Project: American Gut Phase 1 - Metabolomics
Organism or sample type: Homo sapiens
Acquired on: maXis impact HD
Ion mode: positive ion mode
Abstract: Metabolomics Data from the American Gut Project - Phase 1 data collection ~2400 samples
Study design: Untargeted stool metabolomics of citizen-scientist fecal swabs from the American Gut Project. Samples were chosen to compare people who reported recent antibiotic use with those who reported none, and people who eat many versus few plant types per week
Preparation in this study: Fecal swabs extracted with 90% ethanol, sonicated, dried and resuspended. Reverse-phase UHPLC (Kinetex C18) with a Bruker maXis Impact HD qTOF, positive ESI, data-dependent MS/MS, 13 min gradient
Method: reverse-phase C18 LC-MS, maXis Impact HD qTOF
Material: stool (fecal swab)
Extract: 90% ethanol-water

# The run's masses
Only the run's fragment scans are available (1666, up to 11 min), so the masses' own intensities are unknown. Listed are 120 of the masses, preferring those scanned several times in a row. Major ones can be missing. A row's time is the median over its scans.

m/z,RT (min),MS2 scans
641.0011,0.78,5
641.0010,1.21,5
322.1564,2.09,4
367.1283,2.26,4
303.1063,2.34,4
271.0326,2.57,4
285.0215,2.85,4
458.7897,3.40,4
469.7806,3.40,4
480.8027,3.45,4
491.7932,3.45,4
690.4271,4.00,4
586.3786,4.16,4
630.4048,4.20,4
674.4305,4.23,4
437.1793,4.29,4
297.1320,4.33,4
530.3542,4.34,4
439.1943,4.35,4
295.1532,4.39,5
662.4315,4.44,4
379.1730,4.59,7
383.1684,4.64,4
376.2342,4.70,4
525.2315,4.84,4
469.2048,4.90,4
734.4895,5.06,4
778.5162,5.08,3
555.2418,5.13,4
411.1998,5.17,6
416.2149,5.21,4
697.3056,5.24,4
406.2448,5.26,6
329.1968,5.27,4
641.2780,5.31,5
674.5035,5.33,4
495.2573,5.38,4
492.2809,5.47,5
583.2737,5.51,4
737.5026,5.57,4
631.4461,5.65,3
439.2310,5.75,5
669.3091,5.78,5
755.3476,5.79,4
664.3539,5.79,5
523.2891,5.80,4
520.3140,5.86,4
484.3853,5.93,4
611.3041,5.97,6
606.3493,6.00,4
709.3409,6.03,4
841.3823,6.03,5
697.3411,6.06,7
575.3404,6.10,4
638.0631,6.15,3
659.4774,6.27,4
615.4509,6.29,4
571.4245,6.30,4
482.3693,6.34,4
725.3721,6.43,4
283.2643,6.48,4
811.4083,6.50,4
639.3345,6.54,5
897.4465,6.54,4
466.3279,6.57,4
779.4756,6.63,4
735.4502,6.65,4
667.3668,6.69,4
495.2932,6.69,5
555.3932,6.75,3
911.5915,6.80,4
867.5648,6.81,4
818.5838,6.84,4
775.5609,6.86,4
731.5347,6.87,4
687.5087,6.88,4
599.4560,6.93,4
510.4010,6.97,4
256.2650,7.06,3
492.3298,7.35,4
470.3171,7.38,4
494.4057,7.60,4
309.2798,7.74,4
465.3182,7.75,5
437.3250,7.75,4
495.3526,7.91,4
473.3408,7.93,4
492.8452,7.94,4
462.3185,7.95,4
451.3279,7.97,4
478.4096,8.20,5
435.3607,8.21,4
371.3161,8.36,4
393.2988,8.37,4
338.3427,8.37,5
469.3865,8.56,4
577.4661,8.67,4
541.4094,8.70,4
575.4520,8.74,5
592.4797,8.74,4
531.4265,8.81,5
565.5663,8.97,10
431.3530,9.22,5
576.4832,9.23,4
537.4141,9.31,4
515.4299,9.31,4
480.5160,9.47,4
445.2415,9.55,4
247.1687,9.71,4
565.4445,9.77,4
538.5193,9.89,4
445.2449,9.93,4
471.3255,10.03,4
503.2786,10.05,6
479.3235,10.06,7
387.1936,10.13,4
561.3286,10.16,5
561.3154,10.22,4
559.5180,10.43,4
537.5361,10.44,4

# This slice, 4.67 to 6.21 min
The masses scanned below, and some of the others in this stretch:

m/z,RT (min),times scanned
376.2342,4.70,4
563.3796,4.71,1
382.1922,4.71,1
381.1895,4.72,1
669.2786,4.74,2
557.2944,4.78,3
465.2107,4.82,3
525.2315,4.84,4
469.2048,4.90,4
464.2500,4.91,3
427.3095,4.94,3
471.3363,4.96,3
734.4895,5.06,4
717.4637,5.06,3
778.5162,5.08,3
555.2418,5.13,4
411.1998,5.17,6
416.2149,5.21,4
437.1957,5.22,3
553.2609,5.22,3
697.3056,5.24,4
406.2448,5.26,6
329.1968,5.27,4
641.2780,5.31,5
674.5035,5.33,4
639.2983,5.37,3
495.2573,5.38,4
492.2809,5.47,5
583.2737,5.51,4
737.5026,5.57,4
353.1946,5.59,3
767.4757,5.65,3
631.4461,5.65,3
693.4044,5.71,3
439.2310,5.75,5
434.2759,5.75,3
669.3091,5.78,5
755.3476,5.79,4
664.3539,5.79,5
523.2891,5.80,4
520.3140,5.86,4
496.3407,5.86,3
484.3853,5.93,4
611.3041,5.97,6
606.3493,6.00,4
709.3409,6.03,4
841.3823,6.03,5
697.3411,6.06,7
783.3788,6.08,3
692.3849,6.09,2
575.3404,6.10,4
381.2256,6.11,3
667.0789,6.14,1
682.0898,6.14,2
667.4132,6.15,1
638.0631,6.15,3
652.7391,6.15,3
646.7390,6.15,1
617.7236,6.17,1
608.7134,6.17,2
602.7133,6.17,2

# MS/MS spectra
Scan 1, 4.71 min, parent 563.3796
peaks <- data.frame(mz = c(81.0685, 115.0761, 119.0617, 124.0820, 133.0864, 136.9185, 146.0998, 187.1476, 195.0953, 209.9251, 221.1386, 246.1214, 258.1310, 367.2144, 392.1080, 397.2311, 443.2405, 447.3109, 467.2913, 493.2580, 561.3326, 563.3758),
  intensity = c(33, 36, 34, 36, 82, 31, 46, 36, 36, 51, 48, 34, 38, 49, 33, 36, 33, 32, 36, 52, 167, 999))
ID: Ion formula probably C27H56NaO10+. This ion alone may not settle the call.

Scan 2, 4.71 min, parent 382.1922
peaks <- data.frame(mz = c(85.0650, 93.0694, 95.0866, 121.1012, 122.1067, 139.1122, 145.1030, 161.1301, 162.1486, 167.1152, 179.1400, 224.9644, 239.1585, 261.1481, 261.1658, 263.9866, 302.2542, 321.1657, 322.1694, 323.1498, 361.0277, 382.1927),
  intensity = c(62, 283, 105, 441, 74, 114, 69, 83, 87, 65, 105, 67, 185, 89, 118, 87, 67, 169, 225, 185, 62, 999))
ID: Ion formula probably C18H30NaO7+. The selected precursor is its M+1 isotope peak.

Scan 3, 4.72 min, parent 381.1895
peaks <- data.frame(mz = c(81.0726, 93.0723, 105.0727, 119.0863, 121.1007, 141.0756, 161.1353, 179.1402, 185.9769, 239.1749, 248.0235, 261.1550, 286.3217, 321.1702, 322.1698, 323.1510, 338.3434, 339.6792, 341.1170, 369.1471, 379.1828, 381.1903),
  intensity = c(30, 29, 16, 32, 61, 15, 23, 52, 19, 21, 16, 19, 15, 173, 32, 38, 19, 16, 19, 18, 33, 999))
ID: Ion C18H30NaO7+, likely [M+Na]+ of C18H30O7; structure open. This scan alone may not settle the call. (p = 0.93).
Peaks: 119.0863 C9H11+; 121.1007 C9H13+; 179.1402 C10H20NaO+; 321.1702 C18H25O5+; 381.1903 precursor

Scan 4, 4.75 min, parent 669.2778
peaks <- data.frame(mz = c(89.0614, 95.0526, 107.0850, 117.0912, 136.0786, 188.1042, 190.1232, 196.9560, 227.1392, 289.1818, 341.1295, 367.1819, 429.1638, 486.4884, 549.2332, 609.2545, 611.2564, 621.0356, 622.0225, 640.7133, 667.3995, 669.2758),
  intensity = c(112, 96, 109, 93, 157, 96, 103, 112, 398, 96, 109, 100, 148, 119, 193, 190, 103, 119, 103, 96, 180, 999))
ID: Mass differences fit C2H4O2 to 609.2545. Small ions: 117.0912 C6H13O2+, 107.0850 C8H11+.

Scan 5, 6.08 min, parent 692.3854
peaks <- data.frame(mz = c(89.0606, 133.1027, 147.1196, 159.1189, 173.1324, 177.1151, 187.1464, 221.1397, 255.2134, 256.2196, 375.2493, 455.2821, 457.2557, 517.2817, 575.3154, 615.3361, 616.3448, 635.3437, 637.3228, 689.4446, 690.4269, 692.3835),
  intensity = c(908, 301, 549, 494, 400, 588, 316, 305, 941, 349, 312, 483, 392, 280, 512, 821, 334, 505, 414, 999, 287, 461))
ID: Ion formula probably C33H58NO14+. This scan alone may not settle the call.

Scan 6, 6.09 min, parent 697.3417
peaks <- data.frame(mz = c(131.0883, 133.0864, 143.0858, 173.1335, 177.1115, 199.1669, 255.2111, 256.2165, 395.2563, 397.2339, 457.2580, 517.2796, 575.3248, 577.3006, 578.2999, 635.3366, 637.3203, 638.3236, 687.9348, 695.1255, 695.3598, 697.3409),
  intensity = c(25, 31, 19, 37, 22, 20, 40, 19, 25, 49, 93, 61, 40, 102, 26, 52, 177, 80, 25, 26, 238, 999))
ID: Ion formula probably C33H54NaO14+. This scan alone may not settle the call. (p = 0.76).
Peaks: 143.0858 C11H11+; 255.2111 C19H27+; 395.2563 C24H36NaO3+; 397.2339 C23H34NaO4+; 457.2580 C25H38NaO6+; 575.3248 C25H51O14+ loss of C8H3Na; 635.3366 C32H52NaO11+ loss of CH2O3; 697.3409 precursor

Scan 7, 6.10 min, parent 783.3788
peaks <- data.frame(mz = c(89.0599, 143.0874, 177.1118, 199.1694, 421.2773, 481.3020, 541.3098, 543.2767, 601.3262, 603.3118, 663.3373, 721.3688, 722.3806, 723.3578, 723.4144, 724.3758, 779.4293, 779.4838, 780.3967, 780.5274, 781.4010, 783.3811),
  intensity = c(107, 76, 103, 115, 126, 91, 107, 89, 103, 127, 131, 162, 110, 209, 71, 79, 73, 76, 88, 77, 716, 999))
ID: Mass differences fit C2H4O2 to 723.3578, C6H12O6 to 603.3118. Small ions: 89.0599 C4H9O2+.

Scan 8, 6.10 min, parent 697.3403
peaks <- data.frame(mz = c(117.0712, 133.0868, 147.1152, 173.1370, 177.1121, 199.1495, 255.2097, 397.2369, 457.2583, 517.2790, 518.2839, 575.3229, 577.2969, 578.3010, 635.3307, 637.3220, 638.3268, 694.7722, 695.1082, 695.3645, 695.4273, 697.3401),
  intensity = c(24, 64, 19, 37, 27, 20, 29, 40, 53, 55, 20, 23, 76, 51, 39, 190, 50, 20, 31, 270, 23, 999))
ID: Ion formula probably C33H54NaO14+. This scan alone may not settle the call.

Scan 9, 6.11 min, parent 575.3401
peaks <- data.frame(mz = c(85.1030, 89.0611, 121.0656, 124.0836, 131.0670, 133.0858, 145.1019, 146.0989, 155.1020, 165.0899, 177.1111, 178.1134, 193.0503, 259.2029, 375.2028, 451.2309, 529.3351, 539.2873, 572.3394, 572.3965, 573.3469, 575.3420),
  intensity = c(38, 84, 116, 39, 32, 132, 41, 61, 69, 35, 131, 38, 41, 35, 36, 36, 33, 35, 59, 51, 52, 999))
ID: Mass differences fit CH2O2 to 529.3351. Small ions: 145.1019 C11H13+.

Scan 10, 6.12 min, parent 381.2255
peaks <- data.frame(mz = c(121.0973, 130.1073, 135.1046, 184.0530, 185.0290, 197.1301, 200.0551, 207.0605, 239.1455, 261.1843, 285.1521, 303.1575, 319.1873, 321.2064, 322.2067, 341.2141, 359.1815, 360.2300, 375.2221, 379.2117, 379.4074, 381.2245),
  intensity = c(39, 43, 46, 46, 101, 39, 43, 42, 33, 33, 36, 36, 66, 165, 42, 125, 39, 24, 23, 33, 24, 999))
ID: Ion formula probably C19H34NaO6+. This scan alone may not settle the call.

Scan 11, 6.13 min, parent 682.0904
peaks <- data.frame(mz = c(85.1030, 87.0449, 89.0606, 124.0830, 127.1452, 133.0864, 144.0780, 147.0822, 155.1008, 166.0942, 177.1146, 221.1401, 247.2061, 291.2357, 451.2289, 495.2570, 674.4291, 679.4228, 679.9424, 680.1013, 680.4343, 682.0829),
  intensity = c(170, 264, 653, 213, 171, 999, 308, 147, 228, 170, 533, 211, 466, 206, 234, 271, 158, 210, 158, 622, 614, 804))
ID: Small ions: 87.0449 C4H7O2+.

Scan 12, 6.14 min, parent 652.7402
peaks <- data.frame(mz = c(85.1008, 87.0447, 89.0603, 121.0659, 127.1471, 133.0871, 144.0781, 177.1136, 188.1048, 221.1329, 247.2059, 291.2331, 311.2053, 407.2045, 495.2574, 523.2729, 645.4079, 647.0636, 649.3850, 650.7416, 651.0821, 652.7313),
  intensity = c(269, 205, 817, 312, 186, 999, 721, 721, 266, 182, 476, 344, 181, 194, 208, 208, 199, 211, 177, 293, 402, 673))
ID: Small ions: 127.1471 C9H19+, 89.0603 C4H9O2+, 87.0447 C4H7O2+, 85.1008 C6H13+.

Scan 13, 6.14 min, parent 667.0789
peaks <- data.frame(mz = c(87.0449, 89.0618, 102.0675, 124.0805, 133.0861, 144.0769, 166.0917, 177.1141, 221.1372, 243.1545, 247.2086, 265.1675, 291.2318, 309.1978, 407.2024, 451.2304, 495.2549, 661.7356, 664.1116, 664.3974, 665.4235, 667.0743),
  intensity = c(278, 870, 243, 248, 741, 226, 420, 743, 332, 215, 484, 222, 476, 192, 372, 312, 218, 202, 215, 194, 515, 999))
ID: Unknown.

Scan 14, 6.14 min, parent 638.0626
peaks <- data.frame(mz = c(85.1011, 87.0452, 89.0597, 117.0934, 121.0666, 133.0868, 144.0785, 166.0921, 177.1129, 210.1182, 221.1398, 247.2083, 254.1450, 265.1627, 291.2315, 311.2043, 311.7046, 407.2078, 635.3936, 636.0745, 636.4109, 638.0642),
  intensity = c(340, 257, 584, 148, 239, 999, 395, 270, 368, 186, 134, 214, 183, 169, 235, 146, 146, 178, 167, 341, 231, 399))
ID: Small ions: 89.0597 C4H9O2+, 85.1011 C6H13+.

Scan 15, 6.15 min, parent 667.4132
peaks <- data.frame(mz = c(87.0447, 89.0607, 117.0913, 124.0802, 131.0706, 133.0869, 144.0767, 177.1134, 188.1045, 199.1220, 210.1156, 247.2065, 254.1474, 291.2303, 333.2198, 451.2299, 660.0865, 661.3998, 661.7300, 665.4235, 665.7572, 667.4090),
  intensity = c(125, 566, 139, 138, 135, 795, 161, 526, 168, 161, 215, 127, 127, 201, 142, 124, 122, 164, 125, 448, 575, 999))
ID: Small ions: 131.0706 C6H11O3+, 117.0913 C6H13O2+, 87.0447 C4H7O2+.

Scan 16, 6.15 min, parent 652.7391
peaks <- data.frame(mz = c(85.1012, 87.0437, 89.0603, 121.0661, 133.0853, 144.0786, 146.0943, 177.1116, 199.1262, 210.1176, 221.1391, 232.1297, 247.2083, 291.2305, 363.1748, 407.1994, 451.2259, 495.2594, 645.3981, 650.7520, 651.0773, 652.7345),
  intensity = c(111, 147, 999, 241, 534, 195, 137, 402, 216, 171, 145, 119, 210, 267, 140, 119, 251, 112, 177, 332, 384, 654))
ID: Small ions: 89.0603 C4H9O2+, 87.0437 C4H7O2+, 85.1012 C6H13+.

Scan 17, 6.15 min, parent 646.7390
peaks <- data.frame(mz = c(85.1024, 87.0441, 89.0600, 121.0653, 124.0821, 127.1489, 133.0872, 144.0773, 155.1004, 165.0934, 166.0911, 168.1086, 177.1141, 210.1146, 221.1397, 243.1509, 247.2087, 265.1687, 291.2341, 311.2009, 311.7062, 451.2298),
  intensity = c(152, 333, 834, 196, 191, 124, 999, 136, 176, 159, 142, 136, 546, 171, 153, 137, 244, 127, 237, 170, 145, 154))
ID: Small ions: 121.0653 C8H9O+, 89.0600 C4H9O2+, 87.0441 C4H7O2+.

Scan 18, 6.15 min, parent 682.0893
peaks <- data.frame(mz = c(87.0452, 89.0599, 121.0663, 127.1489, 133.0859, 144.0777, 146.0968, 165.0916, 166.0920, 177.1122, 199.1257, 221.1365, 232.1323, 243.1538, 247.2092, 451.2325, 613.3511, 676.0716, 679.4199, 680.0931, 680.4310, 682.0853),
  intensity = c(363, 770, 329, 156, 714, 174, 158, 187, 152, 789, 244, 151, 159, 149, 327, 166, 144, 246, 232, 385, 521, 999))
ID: Small ions: 165.0916 C10H13O2+, 146.0968 C10H12N+, 127.1489 C9H19+, 89.0599 C4H9O2+.

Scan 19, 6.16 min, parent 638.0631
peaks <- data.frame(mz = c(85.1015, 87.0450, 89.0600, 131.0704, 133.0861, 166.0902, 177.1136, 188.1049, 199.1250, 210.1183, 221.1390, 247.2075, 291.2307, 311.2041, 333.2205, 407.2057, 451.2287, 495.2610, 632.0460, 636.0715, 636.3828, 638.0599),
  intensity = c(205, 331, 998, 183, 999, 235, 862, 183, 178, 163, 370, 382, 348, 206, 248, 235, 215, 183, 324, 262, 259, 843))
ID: Small ions: 131.0704 C6H11O3+, 89.0600 C4H9O2+, 85.1015 C6H13+.

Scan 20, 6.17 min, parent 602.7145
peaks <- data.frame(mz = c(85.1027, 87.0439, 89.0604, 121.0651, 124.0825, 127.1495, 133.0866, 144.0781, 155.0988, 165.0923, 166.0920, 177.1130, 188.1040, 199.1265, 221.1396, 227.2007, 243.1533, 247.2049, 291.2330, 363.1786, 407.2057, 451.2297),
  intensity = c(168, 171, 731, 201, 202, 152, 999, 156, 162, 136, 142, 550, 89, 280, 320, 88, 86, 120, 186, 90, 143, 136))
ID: Small ions: 121.0651 C8H9O+, 89.0604 C4H9O2+, 87.0439 C4H7O2+.

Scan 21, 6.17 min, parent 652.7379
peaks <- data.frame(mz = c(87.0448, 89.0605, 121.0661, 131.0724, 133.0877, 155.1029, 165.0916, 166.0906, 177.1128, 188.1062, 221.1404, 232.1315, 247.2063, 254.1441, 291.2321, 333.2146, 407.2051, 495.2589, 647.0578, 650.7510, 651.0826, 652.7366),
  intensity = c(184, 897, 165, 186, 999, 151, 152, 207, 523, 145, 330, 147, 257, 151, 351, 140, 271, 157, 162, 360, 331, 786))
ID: Small ions: 165.0916 C10H13O2+, 89.0605 C4H9O2+, 87.0448 C4H7O2+.

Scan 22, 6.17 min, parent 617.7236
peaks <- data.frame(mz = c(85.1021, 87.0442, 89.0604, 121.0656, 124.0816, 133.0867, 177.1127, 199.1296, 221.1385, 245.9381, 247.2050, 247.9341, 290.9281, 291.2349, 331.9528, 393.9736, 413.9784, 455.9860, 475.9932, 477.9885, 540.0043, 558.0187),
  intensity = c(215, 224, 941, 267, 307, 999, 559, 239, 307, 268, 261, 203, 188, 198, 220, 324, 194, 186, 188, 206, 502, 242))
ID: Small ions: 89.0604 C4H9O2+, 87.0442 C4H7O2+.

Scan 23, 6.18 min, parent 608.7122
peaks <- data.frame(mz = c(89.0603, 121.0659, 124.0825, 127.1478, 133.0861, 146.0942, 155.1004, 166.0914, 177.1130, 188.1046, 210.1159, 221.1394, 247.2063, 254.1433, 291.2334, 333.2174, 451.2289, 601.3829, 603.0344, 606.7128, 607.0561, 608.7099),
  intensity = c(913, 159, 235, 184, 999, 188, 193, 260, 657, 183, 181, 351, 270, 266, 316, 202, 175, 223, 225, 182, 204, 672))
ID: Small ions: 127.1478 C9H19+, 89.0603 C4H9O2+.

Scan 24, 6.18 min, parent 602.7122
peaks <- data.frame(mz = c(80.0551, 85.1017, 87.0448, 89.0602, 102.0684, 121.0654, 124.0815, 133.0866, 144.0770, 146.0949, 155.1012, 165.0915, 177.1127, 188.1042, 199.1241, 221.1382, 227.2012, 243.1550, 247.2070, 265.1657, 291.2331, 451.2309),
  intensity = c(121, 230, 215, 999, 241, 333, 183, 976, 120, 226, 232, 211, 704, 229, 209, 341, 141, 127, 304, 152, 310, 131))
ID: Small ions: 165.0915 C10H13O2+, 121.0654 C8H9O+, 89.0602 C4H9O2+, 87.0448 C4H7O2+, 85.1017 C6H13+.

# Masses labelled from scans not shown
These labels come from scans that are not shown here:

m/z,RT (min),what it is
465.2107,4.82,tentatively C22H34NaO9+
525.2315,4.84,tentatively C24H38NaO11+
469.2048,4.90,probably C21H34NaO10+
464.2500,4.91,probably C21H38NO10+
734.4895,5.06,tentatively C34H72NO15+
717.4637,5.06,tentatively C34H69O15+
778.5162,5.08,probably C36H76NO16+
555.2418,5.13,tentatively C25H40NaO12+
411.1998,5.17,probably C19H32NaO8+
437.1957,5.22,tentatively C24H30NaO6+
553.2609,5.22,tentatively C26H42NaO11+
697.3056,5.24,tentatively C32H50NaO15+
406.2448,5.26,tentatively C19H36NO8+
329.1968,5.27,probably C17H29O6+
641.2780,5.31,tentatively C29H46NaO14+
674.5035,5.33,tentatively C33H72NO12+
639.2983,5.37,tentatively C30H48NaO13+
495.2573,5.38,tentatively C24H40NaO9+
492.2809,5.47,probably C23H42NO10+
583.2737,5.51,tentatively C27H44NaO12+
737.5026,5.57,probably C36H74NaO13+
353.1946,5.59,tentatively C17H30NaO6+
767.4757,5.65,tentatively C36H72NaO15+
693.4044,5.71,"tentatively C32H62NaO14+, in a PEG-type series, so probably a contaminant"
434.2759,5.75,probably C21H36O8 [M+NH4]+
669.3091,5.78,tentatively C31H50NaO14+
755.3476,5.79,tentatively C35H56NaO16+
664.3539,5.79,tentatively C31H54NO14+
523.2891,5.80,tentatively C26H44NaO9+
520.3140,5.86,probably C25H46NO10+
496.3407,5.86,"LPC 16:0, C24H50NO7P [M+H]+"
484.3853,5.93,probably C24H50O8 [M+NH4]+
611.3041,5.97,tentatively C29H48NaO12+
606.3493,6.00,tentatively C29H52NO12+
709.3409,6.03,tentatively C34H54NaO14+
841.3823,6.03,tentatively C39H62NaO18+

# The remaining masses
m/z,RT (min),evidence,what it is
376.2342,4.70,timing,probably [M+NH4]+ of the molecule that gives 381.1895 (C18H30O7)
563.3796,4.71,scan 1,tentatively C27H56NaO10+
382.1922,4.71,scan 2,perhaps an isotope peak of C18H30NaO7+
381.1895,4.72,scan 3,probably C18H30O7 [M+Na]+
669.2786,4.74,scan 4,unknown
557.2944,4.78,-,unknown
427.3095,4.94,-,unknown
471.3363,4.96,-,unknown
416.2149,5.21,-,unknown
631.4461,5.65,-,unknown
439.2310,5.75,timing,probably [M+Na]+ of the molecule that gives 434.2759 (C21H36O8)
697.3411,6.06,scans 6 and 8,tentatively C33H54NaO14+
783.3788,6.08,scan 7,unknown
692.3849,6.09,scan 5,tentatively C33H58NO14+
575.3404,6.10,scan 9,unknown
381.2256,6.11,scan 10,tentatively C19H34NaO6+
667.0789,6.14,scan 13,unknown
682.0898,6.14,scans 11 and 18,unknown
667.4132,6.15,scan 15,unknown
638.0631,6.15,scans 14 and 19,unknown
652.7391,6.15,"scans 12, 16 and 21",unknown
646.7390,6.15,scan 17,unknown
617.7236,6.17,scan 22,unknown
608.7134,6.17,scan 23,unknown
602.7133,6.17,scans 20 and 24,unknown

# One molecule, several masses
- At 4.72 min, 2 masses probably come from one molecule, C18H30O7: 381.1895 [M+Na]+ and 376.2342 [M+NH4]+.
- At 5.75 min, 2 masses probably come from one molecule, C21H36O8: 434.2759 [M+NH4]+ and 439.2310 [M+Na]+.